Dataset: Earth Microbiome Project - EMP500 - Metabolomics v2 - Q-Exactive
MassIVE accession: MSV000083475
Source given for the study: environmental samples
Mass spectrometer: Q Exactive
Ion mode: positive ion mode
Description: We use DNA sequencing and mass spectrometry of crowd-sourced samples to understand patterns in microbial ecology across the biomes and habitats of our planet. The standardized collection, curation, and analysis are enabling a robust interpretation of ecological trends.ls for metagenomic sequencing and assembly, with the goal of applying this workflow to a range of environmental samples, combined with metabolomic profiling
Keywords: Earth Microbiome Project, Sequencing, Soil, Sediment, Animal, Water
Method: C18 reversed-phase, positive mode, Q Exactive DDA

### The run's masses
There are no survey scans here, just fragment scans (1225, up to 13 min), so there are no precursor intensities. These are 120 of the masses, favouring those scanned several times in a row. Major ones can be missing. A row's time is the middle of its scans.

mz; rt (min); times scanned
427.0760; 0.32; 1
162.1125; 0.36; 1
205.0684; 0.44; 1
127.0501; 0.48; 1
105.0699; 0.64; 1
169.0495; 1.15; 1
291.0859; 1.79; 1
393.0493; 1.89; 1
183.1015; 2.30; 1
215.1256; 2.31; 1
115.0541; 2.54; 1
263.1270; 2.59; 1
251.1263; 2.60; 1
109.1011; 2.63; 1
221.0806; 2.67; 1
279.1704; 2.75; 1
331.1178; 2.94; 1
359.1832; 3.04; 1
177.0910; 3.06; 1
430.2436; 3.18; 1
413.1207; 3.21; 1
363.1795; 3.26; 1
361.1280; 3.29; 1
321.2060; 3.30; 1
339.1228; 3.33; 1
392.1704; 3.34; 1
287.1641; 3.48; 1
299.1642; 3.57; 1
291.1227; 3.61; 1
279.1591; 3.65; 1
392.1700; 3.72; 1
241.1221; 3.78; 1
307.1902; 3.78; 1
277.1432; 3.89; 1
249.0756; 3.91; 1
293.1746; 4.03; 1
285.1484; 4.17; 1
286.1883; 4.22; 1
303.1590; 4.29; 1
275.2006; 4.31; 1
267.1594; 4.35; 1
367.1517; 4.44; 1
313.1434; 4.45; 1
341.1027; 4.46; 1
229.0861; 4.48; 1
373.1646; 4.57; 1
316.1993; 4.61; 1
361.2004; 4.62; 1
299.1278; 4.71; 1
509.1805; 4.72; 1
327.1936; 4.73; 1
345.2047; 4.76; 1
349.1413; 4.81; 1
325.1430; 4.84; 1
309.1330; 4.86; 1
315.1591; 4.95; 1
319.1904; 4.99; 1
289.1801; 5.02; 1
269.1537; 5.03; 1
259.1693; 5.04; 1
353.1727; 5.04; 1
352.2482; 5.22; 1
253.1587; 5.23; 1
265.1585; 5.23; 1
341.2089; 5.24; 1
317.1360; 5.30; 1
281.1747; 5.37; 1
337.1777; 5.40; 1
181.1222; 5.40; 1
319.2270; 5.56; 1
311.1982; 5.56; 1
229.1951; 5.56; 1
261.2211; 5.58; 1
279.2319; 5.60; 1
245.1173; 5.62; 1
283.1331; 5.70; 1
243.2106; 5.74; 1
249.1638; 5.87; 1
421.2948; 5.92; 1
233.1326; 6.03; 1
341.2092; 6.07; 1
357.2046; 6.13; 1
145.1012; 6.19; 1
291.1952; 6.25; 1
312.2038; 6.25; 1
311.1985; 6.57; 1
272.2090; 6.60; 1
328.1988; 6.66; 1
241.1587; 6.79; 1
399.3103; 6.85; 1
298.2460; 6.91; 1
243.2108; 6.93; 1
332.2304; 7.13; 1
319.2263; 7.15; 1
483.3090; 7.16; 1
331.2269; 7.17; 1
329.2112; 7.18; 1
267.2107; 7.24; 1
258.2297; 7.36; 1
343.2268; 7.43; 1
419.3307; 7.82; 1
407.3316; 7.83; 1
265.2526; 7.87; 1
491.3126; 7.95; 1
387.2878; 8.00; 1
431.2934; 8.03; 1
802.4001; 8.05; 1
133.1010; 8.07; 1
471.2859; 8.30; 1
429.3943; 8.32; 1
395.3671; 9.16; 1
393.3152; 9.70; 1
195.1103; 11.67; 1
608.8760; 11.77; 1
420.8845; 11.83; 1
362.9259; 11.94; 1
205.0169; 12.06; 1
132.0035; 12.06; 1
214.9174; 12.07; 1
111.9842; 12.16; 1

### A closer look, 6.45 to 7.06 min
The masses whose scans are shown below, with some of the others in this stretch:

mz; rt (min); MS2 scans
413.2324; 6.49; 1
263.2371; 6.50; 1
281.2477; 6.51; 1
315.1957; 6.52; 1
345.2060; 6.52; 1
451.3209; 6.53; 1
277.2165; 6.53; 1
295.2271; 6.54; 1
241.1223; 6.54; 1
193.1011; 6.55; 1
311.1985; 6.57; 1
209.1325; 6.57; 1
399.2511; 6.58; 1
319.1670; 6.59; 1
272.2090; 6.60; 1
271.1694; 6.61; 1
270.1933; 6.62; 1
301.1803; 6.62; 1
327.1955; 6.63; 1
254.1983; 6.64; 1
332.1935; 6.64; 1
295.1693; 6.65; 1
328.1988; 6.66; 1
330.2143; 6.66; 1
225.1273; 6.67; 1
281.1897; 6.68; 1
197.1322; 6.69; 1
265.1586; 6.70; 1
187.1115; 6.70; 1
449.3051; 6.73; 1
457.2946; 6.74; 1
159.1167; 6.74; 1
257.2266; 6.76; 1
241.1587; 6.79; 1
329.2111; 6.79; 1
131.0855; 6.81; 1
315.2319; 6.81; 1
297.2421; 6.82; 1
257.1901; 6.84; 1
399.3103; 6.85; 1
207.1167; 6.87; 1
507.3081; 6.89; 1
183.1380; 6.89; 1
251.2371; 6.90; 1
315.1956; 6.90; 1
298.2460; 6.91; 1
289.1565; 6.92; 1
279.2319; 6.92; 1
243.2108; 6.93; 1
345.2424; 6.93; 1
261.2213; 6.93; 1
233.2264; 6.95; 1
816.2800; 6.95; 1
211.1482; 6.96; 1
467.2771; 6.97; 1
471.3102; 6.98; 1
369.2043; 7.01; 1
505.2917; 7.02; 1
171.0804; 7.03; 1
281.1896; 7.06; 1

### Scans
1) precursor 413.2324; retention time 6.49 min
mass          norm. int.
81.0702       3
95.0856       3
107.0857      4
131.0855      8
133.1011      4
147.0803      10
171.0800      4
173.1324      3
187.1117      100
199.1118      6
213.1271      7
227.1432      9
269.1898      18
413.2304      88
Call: Best ion formula, uncertain: C25H33O5+. (p = 0.83).
Peak formulas, by exact mass:
  107.0857 C8H11+
  147.0803 C10H11O+
  171.0800 C12H11O+
  187.1117 C13H15O+
  199.1118 C14H15O+
  213.1271 C15H17O+
  227.1432 C16H19O+ loss of C9H14O4
  269.1898 C19H25O+ loss of C6H8O4
  413.2304 C25H33O5+ (precursor)

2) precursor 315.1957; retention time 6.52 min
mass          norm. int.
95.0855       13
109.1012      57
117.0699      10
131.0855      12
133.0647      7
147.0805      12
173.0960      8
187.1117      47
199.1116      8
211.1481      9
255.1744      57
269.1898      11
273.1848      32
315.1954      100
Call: Composition C20H27O3+; not identified further. (p = 1.00).
Peak formulas, by exact mass:
  95.0855 C7H11+
  109.1012 C8H13+
  117.0699 C9H9+ loss of C11H18O3
  133.0647 C9H9O+ loss of C11H18O2
  147.0805 C10H11O+ loss of C10H16O2
  173.0960 C12H13O+ loss of C8H14O2
  187.1117 C13H15O+ loss of C7H12O2
  199.1116 C14H15O+ loss of C6H12O2
  211.1481 C16H19+ loss of C4H8O3
  255.1744 C18H23O+ loss of C2H4O2
  269.1898 C19H25O+ loss of CH2O2
  273.1848 C18H25O2+ loss of C2H2O
  315.1954 C20H27O3+ (precursor)

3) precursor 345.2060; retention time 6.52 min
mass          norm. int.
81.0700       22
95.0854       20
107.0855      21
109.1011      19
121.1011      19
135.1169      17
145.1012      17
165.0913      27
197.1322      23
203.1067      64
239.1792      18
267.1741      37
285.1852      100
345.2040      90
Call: Composition C21H29O4+; not identified further. (p = 0.99).
Peak formulas, by exact mass:
  81.0700 C6H9+
  95.0854 C7H11+
  107.0855 C8H11+
  109.1011 C8H13+
  135.1169 C10H15+
  165.0913 C10H13O2+ loss of C11H16O2
  197.1322 C15H17+ loss of C6H12O4
  203.1067 C13H15O2+ loss of C8H14O2
  239.1792 C18H23+ loss of C3H6O4
  267.1741 C19H23O+ loss of C2H6O3
  285.1852 C19H25O2+ loss of C2H4O2
  345.2040 C21H29O4+ (precursor)

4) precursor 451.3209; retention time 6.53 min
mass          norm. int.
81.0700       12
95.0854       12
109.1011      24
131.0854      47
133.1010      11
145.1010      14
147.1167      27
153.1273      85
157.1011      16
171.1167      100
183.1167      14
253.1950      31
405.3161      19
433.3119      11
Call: Composition C30H43O3+; not identified further. (p = 1.00).
Peak formulas, by exact mass:
  81.0700 C6H9+
  95.0854 C7H11+
  109.1011 C8H13+
  153.1273 C10H17O+
  157.1011 C12H13+
  171.1167 C13H15+
  183.1167 C14H15+
  253.1950 C19H25+ loss of C11H18O3
  405.3161 C29H41O+ loss of CH2O2

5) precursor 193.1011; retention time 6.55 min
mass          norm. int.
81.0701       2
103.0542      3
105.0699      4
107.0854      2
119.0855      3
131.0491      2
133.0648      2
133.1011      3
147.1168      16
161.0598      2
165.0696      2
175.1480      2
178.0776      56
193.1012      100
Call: Composition C15H13+; not identified further. (p = 0.98).
Peak formulas, by exact mass:
  103.0542 C8H7+ loss of C7H6
  105.0699 C8H9+ loss of C7H4
  178.0776 C14H10+•
  193.1012 C15H13+ (precursor)

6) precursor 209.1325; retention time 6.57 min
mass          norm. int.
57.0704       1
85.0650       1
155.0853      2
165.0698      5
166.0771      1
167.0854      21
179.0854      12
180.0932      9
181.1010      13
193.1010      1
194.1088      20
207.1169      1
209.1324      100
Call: Composition C16H17+; not identified further. (p = 0.99).
Peak formulas, by exact mass:
  57.0704 C4H9+ loss of C12H8
  155.0853 C12H11+ loss of C4H6
  165.0698 C13H9+ loss of C3H8
  167.0854 C13H11+ loss of C3H6
  179.0854 C14H11+ loss of C2H6
  180.0932 C14H12+•
  181.1010 C14H13+ loss of C2H4
  194.1088 C15H14+•
  209.1324 C16H17+ (precursor)

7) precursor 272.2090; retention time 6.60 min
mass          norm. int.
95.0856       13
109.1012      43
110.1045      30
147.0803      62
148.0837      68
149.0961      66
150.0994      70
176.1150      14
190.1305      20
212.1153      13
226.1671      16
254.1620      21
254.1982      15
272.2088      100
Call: Mass differences fit H2O to 254.1982, C2H6O to 226.1671. Small ions: 109.1012 C8H13+, 95.0856 C7H11+.

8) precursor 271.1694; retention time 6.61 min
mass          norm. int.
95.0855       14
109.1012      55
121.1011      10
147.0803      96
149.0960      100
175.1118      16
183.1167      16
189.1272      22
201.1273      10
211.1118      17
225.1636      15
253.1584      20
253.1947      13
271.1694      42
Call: Composition C18H23O2+; not identified further. (p = 0.99).
Peak formulas, by exact mass:
  95.0855 C7H11+ loss of C11H12O2
  109.1012 C8H13+ loss of C10H10O2
  147.0803 C10H11O+ loss of C8H12O
  149.0960 C10H13O+ loss of C8H10O
  175.1118 C12H15O+ loss of C6H8O
  183.1167 C14H15+ loss of C4H8O2
  189.1272 C13H17O+ loss of C5H6O
  201.1273 C14H17O+ loss of C4H6O
  211.1118 C15H15O+ loss of C3H8O
  225.1636 C17H21+ loss of CH2O2
  253.1584 C18H21O+ loss of H2O
  271.1694 C18H23O2+ (precursor)

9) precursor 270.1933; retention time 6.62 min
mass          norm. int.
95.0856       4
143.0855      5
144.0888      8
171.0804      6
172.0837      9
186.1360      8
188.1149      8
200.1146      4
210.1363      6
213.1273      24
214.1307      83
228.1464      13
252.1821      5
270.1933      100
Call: Best ion formula, uncertain: C19H25O+. The selected precursor is its M+1 isotope peak.

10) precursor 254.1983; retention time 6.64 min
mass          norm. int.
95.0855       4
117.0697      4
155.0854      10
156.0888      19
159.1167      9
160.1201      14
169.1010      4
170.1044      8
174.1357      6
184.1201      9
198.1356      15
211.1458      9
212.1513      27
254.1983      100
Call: Composition C19H25+; not identified further. The selected precursor is its M+1 isotope peak.

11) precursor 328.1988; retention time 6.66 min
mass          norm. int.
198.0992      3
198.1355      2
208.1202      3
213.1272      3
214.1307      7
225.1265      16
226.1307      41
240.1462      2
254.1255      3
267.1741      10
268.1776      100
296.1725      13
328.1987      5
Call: Composition C21H27O3+; not identified further. The selected precursor is its M+1 isotope peak.

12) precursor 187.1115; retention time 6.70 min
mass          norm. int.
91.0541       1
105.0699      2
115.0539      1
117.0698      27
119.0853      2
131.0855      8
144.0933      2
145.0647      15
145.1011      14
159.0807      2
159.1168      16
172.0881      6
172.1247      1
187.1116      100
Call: Composition C13H15O+; not identified further. (p = 0.99).
Peak formulas, by exact mass:
  105.0699 C8H9+ loss of C5H6O
  115.0539 C9H7+ loss of C4H8O
  117.0698 C9H9+ loss of C4H6O
  119.0853 C9H11+ loss of C4H4O
  145.0647 C10H9O+ loss of C3H6
  159.0807 C11H11O+ loss of C2H4
  172.0881 C12H12O+•
  187.1116 C13H15O+ (precursor)

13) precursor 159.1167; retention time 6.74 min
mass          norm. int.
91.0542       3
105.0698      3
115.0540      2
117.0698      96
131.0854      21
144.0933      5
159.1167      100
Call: Composition C12H15+; not identified further. (p = 0.99).
Peak formulas, by exact mass:
  117.0698 C9H9+ loss of C3H6

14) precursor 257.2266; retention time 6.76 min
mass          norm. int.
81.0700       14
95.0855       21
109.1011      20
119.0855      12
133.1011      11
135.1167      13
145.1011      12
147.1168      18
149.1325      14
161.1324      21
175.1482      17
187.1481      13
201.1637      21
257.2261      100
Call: Composition C19H29+; not identified further. (p = 1.00).
Peak formulas, by exact mass:
  81.0700 C6H9+ loss of C13H20
  95.0855 C7H11+ loss of C12H18
  109.1011 C8H13+ loss of C11H16
  119.0855 C9H11+ loss of C10H18
  135.1167 C10H15+ loss of C9H14
  149.1325 C11H17+ loss of C8H12
  161.1324 C12H17+ loss of C7H12
  175.1482 C13H19+ loss of C6H10
  187.1481 C14H19+ loss of C5H10
  201.1637 C15H21+ loss of C4H8
  257.2261 C19H29+ (precursor)

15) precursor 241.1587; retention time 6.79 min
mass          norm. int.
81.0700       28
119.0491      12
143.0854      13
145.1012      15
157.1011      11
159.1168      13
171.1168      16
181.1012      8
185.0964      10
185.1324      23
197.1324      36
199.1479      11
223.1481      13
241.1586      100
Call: Composition C17H21O+; not identified further. (p = 1.00).
Peak formulas, by exact mass:
  81.0700 C6H9+ loss of C11H12O
  119.0491 C8H7O+ loss of C9H14
  143.0854 C11H11+ loss of C6H10O
  157.1011 C12H13+ loss of C5H8O
  171.1168 C13H15+ loss of C4H6O
  181.1012 C14H13+ loss of C3H8O
  185.0964 C13H13O+ loss of C4H8
  185.1324 C14H17+ loss of C3H4O
  197.1324 C15H17+ loss of C2H4O
  199.1479 C15H19+ loss of C2H2O
  223.1481 C17H19+ loss of H2O
  241.1586 C17H21O+ (precursor)

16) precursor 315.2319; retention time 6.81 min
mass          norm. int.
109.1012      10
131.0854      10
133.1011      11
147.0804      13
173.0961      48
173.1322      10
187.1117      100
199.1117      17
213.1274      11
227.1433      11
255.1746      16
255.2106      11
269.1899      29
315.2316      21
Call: Composition C21H31O2+; not identified further. (p = 0.99).
Peak formulas, by exact mass:
  109.1012 C8H13+
  147.0804 C10H11O+ loss of C11H20O
  173.0961 C12H13O+ loss of C9H18O
  173.1322 C13H17+ loss of C8H14O2
  187.1117 C13H15O+ loss of C8H16O
  199.1117 C14H15O+ loss of C7H16O
  213.1274 C15H17O+ loss of C6H14O
  227.1433 C16H19O+ loss of C5H12O
  255.1746 C18H23O+ loss of C3H8O
  255.2106 C19H27+ loss of C2H4O2
  269.1899 C19H25O+ loss of C2H6O
  315.2316 C21H31O2+ (precursor)

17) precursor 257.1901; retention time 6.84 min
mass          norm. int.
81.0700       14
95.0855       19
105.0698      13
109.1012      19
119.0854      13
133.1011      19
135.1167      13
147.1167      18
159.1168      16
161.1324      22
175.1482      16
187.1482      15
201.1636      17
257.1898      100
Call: Level 3: related to the [M+H-H2O]+ ion of 7-hydroxy-10-(hydroxymethyl)-4,8,11,15-tetramethylbicyclo[11.2.0]pentadeca-4,8,14-trien-6-one, CC1=CC(=O)C(O)C(C)=CC(CO)C(C)CC2C=C(C)C2CC1, with -C2H4O (-44.0262 Da). That gives C18H25O+. The scaffold is a hypothesis.
Peak formulas, by exact mass:
  81.0700 C6H9+ loss of C12H16O
  95.0855 C7H11+ loss of C11H14O
  105.0698 C8H9+ loss of C10H16O
  109.1012 C8H13+ loss of C10H12O
  119.0854 C9H11+ loss of C9H14O
  135.1167 C10H15+ loss of C8H10O
  161.1324 C12H17+ loss of C6H8O
  175.1482 C13H19+ loss of C5H6O
  187.1482 C14H19+ loss of C4H6O
  201.1636 C15H21+ loss of C3H4O
  257.1898 C18H25O+ (precursor)

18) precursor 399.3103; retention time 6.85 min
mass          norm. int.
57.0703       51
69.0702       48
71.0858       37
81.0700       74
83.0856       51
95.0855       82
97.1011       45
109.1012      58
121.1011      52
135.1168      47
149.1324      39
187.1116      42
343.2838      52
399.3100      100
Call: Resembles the [M+H]+ spectrum of MG 18:1 (m/z 357.2999); the precursor differs by +C2H2O. Formula C23H42O5, [M+H]+. The scaffold is a hypothesis.
Peak formulas, by exact mass:
  57.0703 C4H9+
  69.0702 C5H9+
  71.0858 C5H11+
  81.0700 C6H9+
  83.0856 C6H11+
  95.0855 C7H11+
  97.1011 C7H13+
  109.1012 C8H13+
  135.1168 C10H15+
  149.1324 C11H17+
  399.3100 C23H43O5+ (precursor)

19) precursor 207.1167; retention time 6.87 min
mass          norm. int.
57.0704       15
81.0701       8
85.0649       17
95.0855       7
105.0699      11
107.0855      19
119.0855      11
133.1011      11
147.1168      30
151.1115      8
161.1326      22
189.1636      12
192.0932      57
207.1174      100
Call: Best ion formula, uncertain: C16H15+. (p = 0.85).
Peak formulas, by exact mass:
  57.0704 C4H9+ loss of C12H6
  81.0701 C6H9+ loss of C10H6
  105.0699 C8H9+ loss of C8H6
  107.0855 C8H11+ loss of C8H4
  119.0855 C9H11+ loss of C7H4
  192.0932 C15H12+•
  207.1174 C16H15+ (precursor)

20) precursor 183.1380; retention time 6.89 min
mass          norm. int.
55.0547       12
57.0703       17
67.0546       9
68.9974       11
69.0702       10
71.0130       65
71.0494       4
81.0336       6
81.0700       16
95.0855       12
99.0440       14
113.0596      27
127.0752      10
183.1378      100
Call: Composition C11H19O2+; not identified further. (p = 1.00).
Peak formulas, by exact mass:
  55.0547 C4H7+ loss of C7H12O2
  57.0703 C4H9+ loss of C7H10O2
  67.0546 C5H7+ loss of C6H12O2
  68.9974 C3HO2+ loss of C8H18
  69.0702 C5H9+ loss of C6H10O2
  71.0130 C3H3O2+ loss of C8H16
  71.0494 C4H7O+ loss of C7H12O
  81.0336 C5H5O+ loss of C6H14O
  81.0700 C6H9+ loss of C5H10O2
  95.0855 C7H11+ loss of C4H8O2
  99.0440 C5H7O2+ loss of C6H12
  113.0596 C6H9O2+ loss of C5H10
  127.0752 C7H11O2+ loss of C4H8
  183.1378 C11H19O2+ (precursor)

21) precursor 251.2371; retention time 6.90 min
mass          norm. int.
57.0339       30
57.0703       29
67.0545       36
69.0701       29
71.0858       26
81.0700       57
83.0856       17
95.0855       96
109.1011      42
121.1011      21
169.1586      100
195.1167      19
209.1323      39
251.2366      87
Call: Composition C17H31O+; not identified further. (p = 1.00).
Peak formulas, by exact mass:
  57.0339 C3H5O+ loss of C14H26
  57.0703 C4H9+ loss of C13H22O
  67.0545 C5H7+ loss of C12H24O
  69.0701 C5H9+ loss of C12H22O
  71.0858 C5H11+ loss of C12H20O
  81.0700 C6H9+ loss of C11H22O
  83.0856 C6H11+ loss of C11H20O
  95.0855 C7H11+ loss of C10H20O
  109.1011 C8H13+ loss of C9H18O
  169.1586 C11H21O+ loss of C6H10
  251.2366 C17H31O+ (precursor)

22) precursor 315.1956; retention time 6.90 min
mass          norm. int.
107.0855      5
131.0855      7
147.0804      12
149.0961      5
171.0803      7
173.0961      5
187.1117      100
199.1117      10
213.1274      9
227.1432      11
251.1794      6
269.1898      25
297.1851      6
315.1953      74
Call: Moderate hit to 1,4a-dimethyl-9-oxo-7-propan-2-yl-3,4,10,10a-tetrahydro-2H-phenanthrene-1-carboxylic acid, CC(C)c1ccc2c(c1)C(=O)CC1C(C)(C(=O)O)CCCC21C; C20H26O3 as [M+H]+. The formula is firmer than the structure.
Peak formulas, by exact mass:
  107.0855 C8H11+
  147.0804 C10H11O+ loss of C10H16O2
  149.0961 C10H13O+ loss of C10H14O2
  171.0803 C12H11O+ loss of C8H16O2
  173.0961 C12H13O+ loss of C8H14O2
  187.1117 C13H15O+ loss of C7H12O2
  199.1117 C14H15O+ loss of C6H12O2
  213.1274 C15H17O+ loss of C5H10O2
  227.1432 C16H19O+ loss of C4H8O2
  251.1794 C19H23+ loss of CH2O2 + H2O
  269.1898 C19H25O+ loss of CH2O2
  315.1953 C20H27O3+ (precursor)

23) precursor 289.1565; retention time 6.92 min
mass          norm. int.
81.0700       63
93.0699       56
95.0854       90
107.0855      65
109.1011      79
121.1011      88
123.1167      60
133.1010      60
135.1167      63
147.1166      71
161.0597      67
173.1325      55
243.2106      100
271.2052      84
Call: Best ion formula, uncertain: C16H26KO2+. This ion alone may not settle the call. (p = 0.55).
Peak formulas, by exact mass:
  81.0700 C6H9+
  93.0699 C7H9+ loss of C9H17KO2
  95.0854 C7H11+ loss of C9H15KO2
  107.0855 C8H11+ loss of C8H15KO2
  109.1011 C8H13+ loss of C8H13KO2
  123.1167 C9H15+ loss of C7H11KO2
  135.1167 C10H15+ loss of C6H11KO2
  173.1325 C13H17+

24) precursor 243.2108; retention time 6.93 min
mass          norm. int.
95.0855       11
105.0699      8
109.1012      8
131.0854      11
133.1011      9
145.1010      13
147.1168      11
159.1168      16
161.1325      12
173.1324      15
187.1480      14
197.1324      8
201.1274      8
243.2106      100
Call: Composition C18H27+; not identified further. (p = 1.00).
Peak formulas, by exact mass:
  95.0855 C7H11+ loss of C11H16
  105.0699 C8H9+ loss of C10H18
  109.1012 C8H13+ loss of C10H14
  161.1325 C12H17+ loss of C6H10
  173.1324 C13H17+ loss of C5H10
  187.1480 C14H19+ loss of C4H8
  243.2106 C18H27+ (precursor)

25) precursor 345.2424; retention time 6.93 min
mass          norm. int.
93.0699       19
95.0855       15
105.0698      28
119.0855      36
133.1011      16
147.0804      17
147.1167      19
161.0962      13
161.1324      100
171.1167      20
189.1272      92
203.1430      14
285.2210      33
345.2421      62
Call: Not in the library, but it fragments like FA 20:5 ethyl ester offset by +13.9793 = +O -H2. So [M+H]+ of C22H32O3. The link is tentative.
Peak formulas, by exact mass:
  93.0699 C7H9+
  95.0855 C7H11+
  105.0698 C8H9+
  119.0855 C9H11+
  147.0804 C10H11O+ loss of C12H22O2
  161.0962 C11H13O+ loss of C11H20O2
  161.1324 C12H17+ loss of C10H16O3
  171.1167 C13H15+ loss of C9H18O3
  189.1272 C13H17O+ loss of C9H16O2
  203.1430 C14H19O+ loss of C8H14O2
  285.2210 C20H29O+ loss of C2H4O2
  345.2421 C22H33O3+ (precursor)

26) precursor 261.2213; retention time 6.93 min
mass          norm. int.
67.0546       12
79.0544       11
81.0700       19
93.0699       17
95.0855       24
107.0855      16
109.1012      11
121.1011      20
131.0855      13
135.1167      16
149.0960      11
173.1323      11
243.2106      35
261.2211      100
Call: Composition C18H29O+; not identified further. (p = 1.00). Likely class: Fatty Acyls.
Peak formulas, by exact mass:
  67.0546 C5H7+ loss of C13H22O
  79.0544 C6H7+ loss of C12H22O
  81.0700 C6H9+ loss of C12H20O
  93.0699 C7H9+ loss of C11H20O
  95.0855 C7H11+ loss of C11H18O
  107.0855 C8H11+ loss of C10H18O
  109.1012 C8H13+ loss of C10H16O
  135.1167 C10H15+ loss of C8H14O
  149.0960 C10H13O+ loss of C8H16
  173.1323 C13H17+ loss of C5H12O
  243.2106 C18H27+ loss of H2O
  261.2211 C18H29O+ (precursor)

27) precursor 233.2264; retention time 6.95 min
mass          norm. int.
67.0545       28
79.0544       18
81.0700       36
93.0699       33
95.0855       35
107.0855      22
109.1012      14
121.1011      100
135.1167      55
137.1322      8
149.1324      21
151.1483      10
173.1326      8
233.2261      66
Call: Composition C17H29+; not identified further. (p = 1.00).
Peak formulas, by exact mass:
  67.0545 C5H7+ loss of C12H22
  79.0544 C6H7+ loss of C11H22
  81.0700 C6H9+ loss of C11H20
  93.0699 C7H9+ loss of C10H20
  95.0855 C7H11+ loss of C10H18
  107.0855 C8H11+ loss of C9H18
  109.1012 C8H13+ loss of C9H16
  135.1167 C10H15+ loss of C7H14
  137.1322 C10H17+ loss of C7H12
  149.1324 C11H17+ loss of C6H12
  151.1483 C11H19+ loss of C6H10
  233.2261 C17H29+ (precursor)

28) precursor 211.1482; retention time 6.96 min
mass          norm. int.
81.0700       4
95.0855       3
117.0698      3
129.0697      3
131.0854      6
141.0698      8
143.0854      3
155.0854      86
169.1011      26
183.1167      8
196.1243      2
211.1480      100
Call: Composition C16H19+; not identified further. (p = 0.99).
Peak formulas, by exact mass:
  81.0700 C6H9+ loss of C10H10
  141.0698 C11H9+ loss of C5H10
  155.0854 C12H11+ loss of C4H8
  169.1011 C13H13+ loss of C3H6
  183.1167 C14H15+ loss of C2H4
  211.1480 C16H19+ (precursor)

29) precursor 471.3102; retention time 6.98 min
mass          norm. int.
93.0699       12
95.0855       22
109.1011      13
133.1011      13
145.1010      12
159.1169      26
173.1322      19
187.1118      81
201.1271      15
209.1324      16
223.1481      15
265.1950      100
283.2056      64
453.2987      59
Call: Composition C29H43O5+; not identified further. (p = 0.99).
Peak formulas, by exact mass:
  93.0699 C7H9+
  95.0855 C7H11+
  109.1011 C8H13+
  173.1322 C13H17+
  187.1118 C13H15O+
  201.1271 C14H17O+
  209.1324 C16H17+
  223.1481 C17H19+
  265.1950 C20H25+
  283.2056 C20H27O+ loss of C9H16O4
  453.2987 C29H41O4+ loss of H2O

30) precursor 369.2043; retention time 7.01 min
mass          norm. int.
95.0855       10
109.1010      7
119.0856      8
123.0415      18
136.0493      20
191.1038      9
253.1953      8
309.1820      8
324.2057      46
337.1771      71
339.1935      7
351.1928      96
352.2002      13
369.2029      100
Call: C21H30NaO4+; most likely C21H30O4 as [M+Na]+. No structure assigned. (p = 0.77).
Peak formulas, by exact mass:
  95.0855 C7H11+
  109.1010 C8H13+
  119.0856 C9H11+
  123.0415 C5H8NaO2+
  191.1038 C10H16NaO2+ loss of C11H14O2
  253.1953 C19H25+ loss of C2H5NaO4
  309.1820 C19H26NaO2+ loss of C2H4O2
  324.2057 C20H29NaO2+•
  337.1771 C20H26NaO3+ loss of CH4O
  339.1935 C20H28NaO3+ loss of CH2O
  351.1928 C21H28NaO3+ loss of H2O
  352.2002 C21H29NaO3+•
  369.2029 C21H30NaO4+ (precursor)

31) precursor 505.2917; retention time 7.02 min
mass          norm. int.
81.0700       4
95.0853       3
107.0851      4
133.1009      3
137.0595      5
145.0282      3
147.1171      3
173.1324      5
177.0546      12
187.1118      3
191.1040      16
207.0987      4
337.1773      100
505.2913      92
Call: No annotation.

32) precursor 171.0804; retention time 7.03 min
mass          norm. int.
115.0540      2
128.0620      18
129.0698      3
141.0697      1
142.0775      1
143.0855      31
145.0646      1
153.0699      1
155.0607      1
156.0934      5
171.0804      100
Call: Composition C12H11O+; not identified further. (p = 1.00). Likely class: Naphthalenes.
Peak formulas, by exact mass:
  115.0540 C9H7+ loss of C3H4O
  128.0620 C10H8+•
  129.0698 C10H9+ loss of C2H2O
  141.0697 C11H9+ loss of CH2O
  143.0855 C11H11+ loss of CO
  145.0646 C10H9O+ loss of C2H2
  171.0804 C12H11O+ (precursor)

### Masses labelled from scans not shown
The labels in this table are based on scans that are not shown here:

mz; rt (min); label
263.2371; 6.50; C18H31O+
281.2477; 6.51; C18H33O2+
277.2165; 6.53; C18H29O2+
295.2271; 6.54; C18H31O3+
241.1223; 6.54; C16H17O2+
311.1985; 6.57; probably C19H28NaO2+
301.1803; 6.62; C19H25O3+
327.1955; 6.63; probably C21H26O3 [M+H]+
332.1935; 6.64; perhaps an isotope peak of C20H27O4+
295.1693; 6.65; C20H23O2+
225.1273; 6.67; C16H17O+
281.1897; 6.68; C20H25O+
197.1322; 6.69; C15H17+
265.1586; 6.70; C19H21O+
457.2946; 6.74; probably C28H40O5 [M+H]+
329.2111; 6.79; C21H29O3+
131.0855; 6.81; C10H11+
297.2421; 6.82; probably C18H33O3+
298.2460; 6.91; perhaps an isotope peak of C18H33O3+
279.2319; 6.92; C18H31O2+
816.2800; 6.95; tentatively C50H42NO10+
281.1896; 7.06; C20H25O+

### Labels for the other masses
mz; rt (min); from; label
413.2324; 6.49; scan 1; tentatively C25H33O5+
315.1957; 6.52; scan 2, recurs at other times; C20H27O3+ (perhaps background, or a peak's tail)
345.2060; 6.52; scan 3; C21H29O4+
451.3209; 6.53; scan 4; C30H43O3+
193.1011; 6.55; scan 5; C15H13+
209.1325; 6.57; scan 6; C16H17+
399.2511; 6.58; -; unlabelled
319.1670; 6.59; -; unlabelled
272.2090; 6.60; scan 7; unlabelled
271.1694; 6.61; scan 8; C18H23O2+
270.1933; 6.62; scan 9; perhaps an isotope peak of C19H25O+
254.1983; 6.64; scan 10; perhaps an isotope peak of C19H25+
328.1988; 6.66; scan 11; perhaps an isotope peak of C21H27O3+
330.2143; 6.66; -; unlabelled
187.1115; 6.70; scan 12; C13H15O+
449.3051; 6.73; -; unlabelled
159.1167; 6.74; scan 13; C12H15+
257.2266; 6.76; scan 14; C19H29+
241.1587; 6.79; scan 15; C17H21O+
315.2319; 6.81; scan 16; C21H31O2+
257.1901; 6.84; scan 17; C18H25O+
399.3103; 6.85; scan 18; probably C23H42O5 [M+H]+
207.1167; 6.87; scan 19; tentatively C16H15+
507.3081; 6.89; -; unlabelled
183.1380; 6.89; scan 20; C11H19O2+
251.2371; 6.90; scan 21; C17H31O+
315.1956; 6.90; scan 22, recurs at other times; tentatively 1,4a-dimethyl-9-oxo-7-propan-2-yl-3,4,10,10a-tetrahydro-2H-phenanthrene-1-carboxylic acid or an isomer, C20H26O3 [M+H]+ (perhaps background, or a peak's tail)
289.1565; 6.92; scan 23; tentatively C16H26KO2+
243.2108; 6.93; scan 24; C18H27+
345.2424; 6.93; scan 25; probably C22H32O3 [M+H]+
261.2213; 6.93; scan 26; C18H29O+
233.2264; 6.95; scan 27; C17H29+
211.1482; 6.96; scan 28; C16H19+
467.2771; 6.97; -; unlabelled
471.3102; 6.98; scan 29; C29H43O5+
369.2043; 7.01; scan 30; probably C21H30O4 [M+Na]+
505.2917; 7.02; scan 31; unlabelled
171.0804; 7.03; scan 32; C12H11O+